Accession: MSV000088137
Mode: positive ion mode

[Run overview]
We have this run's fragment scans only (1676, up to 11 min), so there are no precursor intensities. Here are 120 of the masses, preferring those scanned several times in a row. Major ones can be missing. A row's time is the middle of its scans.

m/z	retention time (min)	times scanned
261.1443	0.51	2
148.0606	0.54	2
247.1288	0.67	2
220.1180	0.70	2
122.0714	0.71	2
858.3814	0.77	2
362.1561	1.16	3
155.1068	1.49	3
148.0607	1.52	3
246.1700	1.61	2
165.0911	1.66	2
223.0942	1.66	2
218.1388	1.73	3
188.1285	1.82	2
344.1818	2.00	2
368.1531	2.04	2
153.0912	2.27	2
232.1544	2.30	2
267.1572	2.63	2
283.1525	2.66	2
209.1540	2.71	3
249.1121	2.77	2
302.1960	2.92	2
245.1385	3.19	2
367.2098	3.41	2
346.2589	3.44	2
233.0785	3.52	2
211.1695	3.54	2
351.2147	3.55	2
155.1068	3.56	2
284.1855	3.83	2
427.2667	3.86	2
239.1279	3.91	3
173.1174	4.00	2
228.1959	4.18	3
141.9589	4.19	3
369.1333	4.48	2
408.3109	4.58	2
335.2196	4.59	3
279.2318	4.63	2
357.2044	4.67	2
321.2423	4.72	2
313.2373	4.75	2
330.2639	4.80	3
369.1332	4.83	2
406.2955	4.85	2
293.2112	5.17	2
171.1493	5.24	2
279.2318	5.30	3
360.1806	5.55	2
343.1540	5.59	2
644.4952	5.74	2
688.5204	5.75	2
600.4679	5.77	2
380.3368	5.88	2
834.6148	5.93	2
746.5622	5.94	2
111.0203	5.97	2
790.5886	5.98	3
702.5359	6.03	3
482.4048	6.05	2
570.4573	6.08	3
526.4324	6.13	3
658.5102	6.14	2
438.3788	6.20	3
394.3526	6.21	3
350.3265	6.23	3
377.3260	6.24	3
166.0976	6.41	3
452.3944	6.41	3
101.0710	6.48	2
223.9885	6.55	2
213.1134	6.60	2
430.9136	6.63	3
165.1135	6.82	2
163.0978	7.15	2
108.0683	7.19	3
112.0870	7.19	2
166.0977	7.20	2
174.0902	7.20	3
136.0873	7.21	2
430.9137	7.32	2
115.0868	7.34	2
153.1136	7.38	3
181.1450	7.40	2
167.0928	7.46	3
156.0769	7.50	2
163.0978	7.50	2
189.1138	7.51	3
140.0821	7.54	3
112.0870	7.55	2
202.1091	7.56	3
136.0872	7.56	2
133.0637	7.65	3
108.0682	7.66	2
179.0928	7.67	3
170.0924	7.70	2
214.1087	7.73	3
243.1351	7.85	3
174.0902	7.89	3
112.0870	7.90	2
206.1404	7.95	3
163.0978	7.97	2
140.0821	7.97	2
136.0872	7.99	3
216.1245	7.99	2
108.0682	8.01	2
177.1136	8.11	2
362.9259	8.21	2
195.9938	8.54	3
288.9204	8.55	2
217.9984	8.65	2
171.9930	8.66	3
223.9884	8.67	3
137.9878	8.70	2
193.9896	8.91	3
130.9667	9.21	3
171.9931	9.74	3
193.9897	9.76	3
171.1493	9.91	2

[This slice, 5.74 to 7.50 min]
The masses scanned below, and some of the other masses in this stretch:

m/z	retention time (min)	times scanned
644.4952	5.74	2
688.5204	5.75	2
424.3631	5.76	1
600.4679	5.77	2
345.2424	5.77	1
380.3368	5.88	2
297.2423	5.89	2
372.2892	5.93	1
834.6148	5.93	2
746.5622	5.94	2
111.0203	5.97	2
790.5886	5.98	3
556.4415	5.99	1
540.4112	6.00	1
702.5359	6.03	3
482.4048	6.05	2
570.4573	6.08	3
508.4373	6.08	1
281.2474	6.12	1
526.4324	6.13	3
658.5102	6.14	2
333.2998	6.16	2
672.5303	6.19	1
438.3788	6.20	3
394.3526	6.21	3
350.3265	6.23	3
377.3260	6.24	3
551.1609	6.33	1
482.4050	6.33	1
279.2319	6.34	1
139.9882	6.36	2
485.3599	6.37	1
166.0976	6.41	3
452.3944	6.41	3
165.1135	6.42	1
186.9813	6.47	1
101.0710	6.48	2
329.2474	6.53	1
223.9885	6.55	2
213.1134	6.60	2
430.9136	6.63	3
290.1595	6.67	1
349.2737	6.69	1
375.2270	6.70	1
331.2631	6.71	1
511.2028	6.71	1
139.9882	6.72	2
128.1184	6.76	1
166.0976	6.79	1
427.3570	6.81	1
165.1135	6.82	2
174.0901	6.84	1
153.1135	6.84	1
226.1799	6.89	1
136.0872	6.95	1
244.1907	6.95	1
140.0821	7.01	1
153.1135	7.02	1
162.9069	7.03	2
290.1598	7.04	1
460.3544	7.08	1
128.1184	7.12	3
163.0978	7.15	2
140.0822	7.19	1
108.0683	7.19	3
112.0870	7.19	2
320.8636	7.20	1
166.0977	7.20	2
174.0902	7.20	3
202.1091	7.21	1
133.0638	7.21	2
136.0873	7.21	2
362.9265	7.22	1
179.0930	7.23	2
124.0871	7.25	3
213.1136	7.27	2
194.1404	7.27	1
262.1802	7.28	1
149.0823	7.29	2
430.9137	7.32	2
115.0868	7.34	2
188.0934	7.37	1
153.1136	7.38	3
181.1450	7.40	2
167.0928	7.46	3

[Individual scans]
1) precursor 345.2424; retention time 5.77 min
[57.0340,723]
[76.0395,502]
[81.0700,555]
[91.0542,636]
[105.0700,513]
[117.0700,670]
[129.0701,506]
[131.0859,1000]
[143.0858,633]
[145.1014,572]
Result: Composition C22H33O3+; not identified further. Estimated probability 1.00.

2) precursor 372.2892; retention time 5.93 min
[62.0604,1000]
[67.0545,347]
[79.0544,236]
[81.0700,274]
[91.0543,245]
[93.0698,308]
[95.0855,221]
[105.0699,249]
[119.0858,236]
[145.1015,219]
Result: Fragments are those of a N-acylethanolamine. Mass fits NAE 22:6, C24H37NO2, as [M+H]+.

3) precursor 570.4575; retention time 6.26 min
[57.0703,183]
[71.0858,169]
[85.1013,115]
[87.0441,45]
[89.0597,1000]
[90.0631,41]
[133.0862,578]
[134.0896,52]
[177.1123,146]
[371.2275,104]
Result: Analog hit: Polidocanol | CCCCCCCCCCCCOCCOCCOCCOCCOCCOCCOCCOCCOCCO | [M+NH4]+ | delta -30.0106 | -CH2O. 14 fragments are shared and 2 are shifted. Ion C29H64NO9+, neutral C29H60O9. The scaffold is a hypothesis.

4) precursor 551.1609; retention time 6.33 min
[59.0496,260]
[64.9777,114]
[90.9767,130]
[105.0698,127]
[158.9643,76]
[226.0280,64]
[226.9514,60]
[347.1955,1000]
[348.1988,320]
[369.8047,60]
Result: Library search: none. Formula: undetermined. Fragments with one fitting formula: 105.0698 C8H9+, 59.0496 C3H7O+.

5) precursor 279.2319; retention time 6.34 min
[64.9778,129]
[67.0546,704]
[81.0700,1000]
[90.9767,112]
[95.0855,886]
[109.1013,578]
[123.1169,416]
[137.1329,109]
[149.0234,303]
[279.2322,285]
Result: Composition C18H31O2+; not identified further. Estimated probability 1.00.

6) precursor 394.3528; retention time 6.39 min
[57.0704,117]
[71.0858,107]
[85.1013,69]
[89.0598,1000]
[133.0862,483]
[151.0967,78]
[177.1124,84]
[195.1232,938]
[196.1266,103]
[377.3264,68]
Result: Likely formula C21H44O5 ([M+NH4]+, ion C21H48NO5+). Estimated probability 0.99. Class: Organooxygen compounds.

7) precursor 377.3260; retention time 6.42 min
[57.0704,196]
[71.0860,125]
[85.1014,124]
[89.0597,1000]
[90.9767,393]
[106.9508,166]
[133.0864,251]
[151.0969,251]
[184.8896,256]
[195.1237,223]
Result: Elutes with scan 6, and together they fit one molecule, C21H44O5, as [M+NH4]+ there and [M+H]+ here. So this ion is probably C21H45O5+.
Ranked candidates for C21H44O5 [M+H]+: 2-[2-[2-(2-tridecoxyethoxy)ethoxy]ethoxy]ethanol, CCCCCCCCCCCCCOCCOCCOCCOCCO (0.49); something else (0.51)

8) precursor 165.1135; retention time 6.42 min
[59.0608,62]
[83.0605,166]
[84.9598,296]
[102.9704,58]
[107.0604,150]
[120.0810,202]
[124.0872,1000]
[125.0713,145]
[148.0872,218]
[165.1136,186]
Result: Composition C8H13N4+; not identified further. Estimated probability 1.00.

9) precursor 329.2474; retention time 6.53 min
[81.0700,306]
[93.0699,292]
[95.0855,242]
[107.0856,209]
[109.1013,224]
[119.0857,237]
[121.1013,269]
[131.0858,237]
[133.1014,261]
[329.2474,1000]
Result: Composition C22H33O2+; not identified further. Estimated probability 1.00. Class: Fatty Acyls.

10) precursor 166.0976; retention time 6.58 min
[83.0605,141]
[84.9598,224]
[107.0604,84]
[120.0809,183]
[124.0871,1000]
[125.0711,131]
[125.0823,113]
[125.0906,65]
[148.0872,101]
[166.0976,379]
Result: Likely formula C8H11N3O ([M+H]+, ion C8H12N3O+). Estimated probability 0.82.

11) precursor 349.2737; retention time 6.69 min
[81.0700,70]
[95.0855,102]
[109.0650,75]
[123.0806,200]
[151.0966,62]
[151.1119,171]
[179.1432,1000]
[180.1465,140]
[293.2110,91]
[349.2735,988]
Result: Composition C22H37O3+; not identified further. Estimated probability 0.99.

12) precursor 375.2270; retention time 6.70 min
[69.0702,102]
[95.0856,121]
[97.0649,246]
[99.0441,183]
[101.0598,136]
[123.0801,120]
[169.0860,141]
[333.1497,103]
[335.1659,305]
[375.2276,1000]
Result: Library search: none. Formula: undetermined. Fragments with one fitting formula: 123.0801 C8H11O+, 101.0598 C5H9O2+, 99.0441 C5H7O2+, 97.0649 C6H9O+, 95.0856 C7H11+.

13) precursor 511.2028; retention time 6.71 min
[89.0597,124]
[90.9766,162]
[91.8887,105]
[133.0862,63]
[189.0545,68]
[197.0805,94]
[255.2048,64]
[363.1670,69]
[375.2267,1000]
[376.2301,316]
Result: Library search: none. Formula: undetermined. Fragments with one fitting formula: 133.0862 C6H13O3+, 89.0597 C4H9O2+.

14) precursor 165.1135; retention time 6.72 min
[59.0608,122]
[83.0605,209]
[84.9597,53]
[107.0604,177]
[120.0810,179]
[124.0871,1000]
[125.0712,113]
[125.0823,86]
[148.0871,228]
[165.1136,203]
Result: Composition C8H13N4+; not identified further. Estimated probability 1.00.

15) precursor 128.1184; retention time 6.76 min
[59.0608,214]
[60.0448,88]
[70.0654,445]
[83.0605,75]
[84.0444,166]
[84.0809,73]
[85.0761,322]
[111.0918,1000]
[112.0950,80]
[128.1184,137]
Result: Composition C6H14N3+; not identified further. Estimated probability 1.00.
Ranked candidates for C6H13N3 [M+H]+: 2-(2-methyl-4,5-dihydroimidazol-1-yl)ethanamine, CC1=NCCN1CCN (0.10); something else (0.90)

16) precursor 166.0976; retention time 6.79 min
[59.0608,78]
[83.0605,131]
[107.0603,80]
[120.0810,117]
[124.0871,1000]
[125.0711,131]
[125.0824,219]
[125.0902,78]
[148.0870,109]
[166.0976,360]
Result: Likely formula C8H11N3O ([M+H]+, ion C8H12N3O+). Estimated probability 0.88.
Ranked candidates for C8H11N3O [M+H]+: N-(2,5-dimethylpyrimidin-4-yl)acetamide, CC(=O)Nc1nc(C)ncc1C (in silico) (0.09); CC(=O)Nc1cnc(C)nc1C (in silico) (0.04); CC(=O)Nc1nc(C)cnc1C (in silico) (0.04); something else (0.83)

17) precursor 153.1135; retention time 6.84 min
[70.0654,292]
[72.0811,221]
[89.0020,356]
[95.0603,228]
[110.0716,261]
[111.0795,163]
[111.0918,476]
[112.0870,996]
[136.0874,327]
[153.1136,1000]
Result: Composition C7H13N4+; not identified further. Estimated probability 1.00.

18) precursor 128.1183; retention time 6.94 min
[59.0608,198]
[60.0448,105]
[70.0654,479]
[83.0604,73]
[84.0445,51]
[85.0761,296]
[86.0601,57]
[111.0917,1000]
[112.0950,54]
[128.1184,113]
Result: Composition C6H14N3+; not identified further. Estimated probability 1.00.
Ranked candidates for C6H13N3 [M+H]+: 2-(2-methyl-4,5-dihydroimidazol-1-yl)ethanamine, CC1=NCCN1CCN (0.10); something else (0.90)

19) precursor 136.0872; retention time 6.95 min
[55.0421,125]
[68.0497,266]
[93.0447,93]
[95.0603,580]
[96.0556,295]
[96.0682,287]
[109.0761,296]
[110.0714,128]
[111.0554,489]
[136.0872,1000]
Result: Composition C7H10N3+; not identified further. Estimated probability 0.94.

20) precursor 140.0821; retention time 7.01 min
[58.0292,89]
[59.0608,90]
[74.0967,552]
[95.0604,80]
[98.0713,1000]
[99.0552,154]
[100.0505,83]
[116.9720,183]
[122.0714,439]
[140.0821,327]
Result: Likely formula C6H9N3O ([M+H]+, ion C6H10N3O+). Estimated probability 0.91.

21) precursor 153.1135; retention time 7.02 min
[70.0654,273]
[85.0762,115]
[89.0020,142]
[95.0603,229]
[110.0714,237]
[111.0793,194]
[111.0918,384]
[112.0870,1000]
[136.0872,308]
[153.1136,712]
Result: Composition C7H13N4+; not identified further. Estimated probability 1.00.

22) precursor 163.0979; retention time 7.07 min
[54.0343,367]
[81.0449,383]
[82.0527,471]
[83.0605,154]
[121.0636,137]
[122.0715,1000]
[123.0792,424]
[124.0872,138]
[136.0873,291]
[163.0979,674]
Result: Composition C8H11N4+; not identified further. Estimated probability 1.00.

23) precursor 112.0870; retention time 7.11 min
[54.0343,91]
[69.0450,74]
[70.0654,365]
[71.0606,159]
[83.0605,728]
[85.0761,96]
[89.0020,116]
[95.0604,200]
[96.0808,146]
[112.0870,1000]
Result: Likely formula C5H9N3 ([M+H]+, ion C5H10N3+). Estimated probability 0.94.

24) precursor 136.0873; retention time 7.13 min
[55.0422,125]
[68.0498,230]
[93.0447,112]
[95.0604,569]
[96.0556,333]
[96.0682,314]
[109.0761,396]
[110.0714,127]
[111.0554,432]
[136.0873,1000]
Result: Composition C7H10N3+; not identified further. Estimated probability 0.94.

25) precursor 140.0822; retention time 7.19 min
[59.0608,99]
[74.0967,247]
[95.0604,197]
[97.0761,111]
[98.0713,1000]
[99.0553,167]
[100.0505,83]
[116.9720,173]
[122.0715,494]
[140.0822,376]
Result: Likely formula C6H9N3O ([M+H]+, ion C6H10N3O+). Estimated probability 0.91.

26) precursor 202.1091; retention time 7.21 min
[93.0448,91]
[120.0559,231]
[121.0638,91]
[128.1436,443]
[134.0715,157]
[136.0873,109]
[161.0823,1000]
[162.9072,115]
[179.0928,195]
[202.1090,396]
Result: Composition C10H12N5+; not identified further. Estimated probability 0.98.

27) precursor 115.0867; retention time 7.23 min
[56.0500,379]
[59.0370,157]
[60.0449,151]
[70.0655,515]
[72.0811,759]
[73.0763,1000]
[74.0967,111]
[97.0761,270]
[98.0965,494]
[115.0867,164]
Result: Likely formula C5H10N2O ([M+H]+, ion C5H11N2O+). Estimated probability 0.90.

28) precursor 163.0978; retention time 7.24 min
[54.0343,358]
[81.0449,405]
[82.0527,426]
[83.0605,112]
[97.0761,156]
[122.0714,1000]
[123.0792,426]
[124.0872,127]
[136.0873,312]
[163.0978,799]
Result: Composition C8H11N4+; not identified further. Estimated probability 1.00.

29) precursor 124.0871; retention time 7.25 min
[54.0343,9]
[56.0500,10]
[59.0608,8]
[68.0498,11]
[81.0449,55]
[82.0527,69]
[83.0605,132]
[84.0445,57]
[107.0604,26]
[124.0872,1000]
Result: Composition C6H10N3+; not identified further. Estimated probability 1.00.

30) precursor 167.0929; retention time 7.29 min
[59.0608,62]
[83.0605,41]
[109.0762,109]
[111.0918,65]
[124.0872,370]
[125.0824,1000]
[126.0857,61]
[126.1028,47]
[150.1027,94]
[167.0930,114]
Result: Likely formula C7H10N4O ([M+H]+, ion C7H11N4O+). Estimated probability 0.94. Class: Organonitrogen compounds.
Ranked candidates for C7H10N4O [M+H]+: CC(=O)Nc1nc(C)nc(C)n1 (in silico) (0.06); CC(=O)Nc1nnc(C)c(C)n1 (in silico) (0.05); N-[6-(methylamino)pyrimidin-4-yl]acetamide, CNc1cc(NC(C)=O)ncn1 (0.04); something else (0.85)

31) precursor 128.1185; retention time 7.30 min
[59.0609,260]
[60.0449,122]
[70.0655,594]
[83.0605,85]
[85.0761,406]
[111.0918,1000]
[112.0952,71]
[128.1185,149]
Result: Composition C6H14N3+; not identified further. Estimated probability 1.00.
Ranked candidates for C6H13N3 [M+H]+: 2-(2-methyl-4,5-dihydroimidazol-1-yl)ethanamine, CC1=NCCN1CCN (0.10); something else (0.90)

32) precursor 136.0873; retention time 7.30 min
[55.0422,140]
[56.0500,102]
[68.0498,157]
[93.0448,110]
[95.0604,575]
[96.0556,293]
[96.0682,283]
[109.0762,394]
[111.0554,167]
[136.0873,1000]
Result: Composition C7H10N3+; not identified further. Estimated probability 0.94.

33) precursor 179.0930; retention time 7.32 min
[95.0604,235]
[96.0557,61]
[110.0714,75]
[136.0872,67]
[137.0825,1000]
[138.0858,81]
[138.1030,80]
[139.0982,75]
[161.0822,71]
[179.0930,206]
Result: Composition C8H11N4O+; not identified further. Estimated probability 0.96.

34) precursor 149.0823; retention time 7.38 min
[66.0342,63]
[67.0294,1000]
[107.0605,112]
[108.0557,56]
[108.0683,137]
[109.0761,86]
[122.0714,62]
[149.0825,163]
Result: Composition C7H9N4+; not identified further. Estimated probability 1.00.

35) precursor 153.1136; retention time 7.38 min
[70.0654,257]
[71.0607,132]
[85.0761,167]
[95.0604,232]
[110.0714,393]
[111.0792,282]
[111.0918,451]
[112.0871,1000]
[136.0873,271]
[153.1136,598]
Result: Composition C7H13N4+; not identified further. Estimated probability 1.00.

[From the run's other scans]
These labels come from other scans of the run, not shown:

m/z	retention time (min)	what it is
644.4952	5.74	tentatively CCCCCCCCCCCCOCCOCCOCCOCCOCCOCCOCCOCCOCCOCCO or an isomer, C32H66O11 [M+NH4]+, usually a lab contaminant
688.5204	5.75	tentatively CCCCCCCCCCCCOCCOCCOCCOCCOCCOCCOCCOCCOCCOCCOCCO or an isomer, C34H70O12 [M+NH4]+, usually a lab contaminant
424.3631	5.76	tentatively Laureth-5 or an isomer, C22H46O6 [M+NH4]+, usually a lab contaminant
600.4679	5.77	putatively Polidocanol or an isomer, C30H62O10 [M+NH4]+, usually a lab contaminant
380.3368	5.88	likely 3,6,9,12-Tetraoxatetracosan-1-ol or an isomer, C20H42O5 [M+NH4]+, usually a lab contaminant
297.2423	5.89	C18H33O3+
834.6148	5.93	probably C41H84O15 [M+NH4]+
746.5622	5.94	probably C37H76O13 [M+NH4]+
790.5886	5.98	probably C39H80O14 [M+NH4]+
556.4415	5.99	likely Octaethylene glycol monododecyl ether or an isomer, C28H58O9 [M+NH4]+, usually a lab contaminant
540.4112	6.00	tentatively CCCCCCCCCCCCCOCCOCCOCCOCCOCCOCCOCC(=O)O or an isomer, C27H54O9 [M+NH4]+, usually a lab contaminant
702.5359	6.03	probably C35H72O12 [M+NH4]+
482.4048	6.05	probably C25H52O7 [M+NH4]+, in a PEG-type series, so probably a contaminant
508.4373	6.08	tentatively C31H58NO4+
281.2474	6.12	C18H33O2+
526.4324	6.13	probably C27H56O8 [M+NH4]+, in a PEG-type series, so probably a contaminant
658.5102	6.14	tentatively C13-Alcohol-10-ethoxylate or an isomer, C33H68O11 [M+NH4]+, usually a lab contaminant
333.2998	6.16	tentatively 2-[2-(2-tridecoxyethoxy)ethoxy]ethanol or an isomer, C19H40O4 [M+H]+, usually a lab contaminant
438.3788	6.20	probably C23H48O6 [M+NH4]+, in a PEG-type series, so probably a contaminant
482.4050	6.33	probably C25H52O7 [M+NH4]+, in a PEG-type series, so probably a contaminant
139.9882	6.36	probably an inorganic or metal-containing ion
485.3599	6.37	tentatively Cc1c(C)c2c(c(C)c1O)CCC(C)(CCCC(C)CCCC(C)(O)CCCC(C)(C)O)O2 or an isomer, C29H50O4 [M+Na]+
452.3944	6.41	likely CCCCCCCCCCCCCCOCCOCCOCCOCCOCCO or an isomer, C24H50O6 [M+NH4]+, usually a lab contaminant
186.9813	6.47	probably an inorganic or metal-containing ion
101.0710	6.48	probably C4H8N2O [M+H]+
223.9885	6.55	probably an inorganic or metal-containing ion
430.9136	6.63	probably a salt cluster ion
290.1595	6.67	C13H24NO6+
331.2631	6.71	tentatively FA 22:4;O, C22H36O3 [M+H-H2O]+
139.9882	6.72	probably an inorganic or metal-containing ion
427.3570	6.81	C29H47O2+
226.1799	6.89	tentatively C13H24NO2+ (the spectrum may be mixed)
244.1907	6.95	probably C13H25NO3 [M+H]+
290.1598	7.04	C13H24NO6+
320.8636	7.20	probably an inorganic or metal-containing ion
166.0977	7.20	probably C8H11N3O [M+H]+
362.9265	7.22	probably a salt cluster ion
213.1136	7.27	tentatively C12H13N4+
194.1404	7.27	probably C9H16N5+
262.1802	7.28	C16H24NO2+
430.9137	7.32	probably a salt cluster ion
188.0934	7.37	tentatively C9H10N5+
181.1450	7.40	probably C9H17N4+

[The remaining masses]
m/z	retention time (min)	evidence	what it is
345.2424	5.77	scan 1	C22H33O3+
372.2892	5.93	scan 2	NAE 22:6, C24H37NO2 [M+H]+
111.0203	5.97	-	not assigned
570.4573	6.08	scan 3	probably C29H60O9 [M+NH4]+, in a PEG-type series, so probably a contaminant
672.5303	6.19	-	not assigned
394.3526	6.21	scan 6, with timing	probably [M+NH4]+ of the molecule that gives 377.3260 (C21H44O5)
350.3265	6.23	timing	probably [M+NH4]+ of the molecule that gives 333.2998 (tentatively 2-[2-(2-tridecoxyethoxy)ethoxy]ethanol or an isomer), usually a lab contaminant
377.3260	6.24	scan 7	probably C21H44O5 [M+H]+
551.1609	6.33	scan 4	not assigned
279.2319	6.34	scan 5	C18H31O2+
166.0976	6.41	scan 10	probably C8H11N3O [M+H]+
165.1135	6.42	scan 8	C8H13N4+
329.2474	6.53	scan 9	C22H33O2+
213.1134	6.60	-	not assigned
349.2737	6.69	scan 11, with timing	probably [M+H]+ of the molecule that gives 331.2631 (tentatively FA 22:4;O)
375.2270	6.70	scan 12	not assigned
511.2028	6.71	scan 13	not assigned
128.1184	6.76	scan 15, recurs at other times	C6H14N3+ (perhaps background, or a peak's tail)
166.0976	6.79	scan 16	probably C8H11N3O [M+H]+
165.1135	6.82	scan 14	C8H13N4+
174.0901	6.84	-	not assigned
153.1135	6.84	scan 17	C7H13N4+
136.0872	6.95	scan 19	C7H10N3+
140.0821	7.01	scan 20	probably C6H9N3O [M+H]+
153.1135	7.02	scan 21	C7H13N4+
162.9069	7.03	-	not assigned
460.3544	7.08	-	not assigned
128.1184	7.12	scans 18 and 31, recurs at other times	C6H14N3+ (perhaps background, or a peak's tail)
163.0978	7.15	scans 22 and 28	C8H11N4+
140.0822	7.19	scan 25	probably C6H9N3O [M+H]+
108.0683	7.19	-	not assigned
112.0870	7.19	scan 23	probably C5H9N3 [M+H]+
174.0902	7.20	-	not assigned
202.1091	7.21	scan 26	C10H12N5+
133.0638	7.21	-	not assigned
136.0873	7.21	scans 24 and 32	C7H10N3+
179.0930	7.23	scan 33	C8H11N4O+
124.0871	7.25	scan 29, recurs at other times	C6H10N3+ (perhaps background, or a peak's tail)
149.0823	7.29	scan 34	C7H9N4+
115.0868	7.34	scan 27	probably C5H10N2O [M+H]+
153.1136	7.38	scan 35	C7H13N4+
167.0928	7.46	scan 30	probably C7H10N4O [M+H]+

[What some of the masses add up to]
- At 6.16 min, 2 masses probably come from one molecule, tentatively 2-[2-(2-tridecoxyethoxy)ethoxy]ethanol or an isomer (C19H40O4), usually a lab contaminant: 333.2998 [M+H]+ and 350.3265 [M+NH4]+.
- At 6.24 min, 2 masses probably come from one molecule, C21H44O5: 377.3260 [M+H]+ and 394.3526 [M+NH4]+.
- At 6.71 min, 2 masses probably come from one molecule, tentatively FA 22:4;O (C22H36O3): 331.2631 [M+H-H2O]+ and 349.2737 [M+H]+.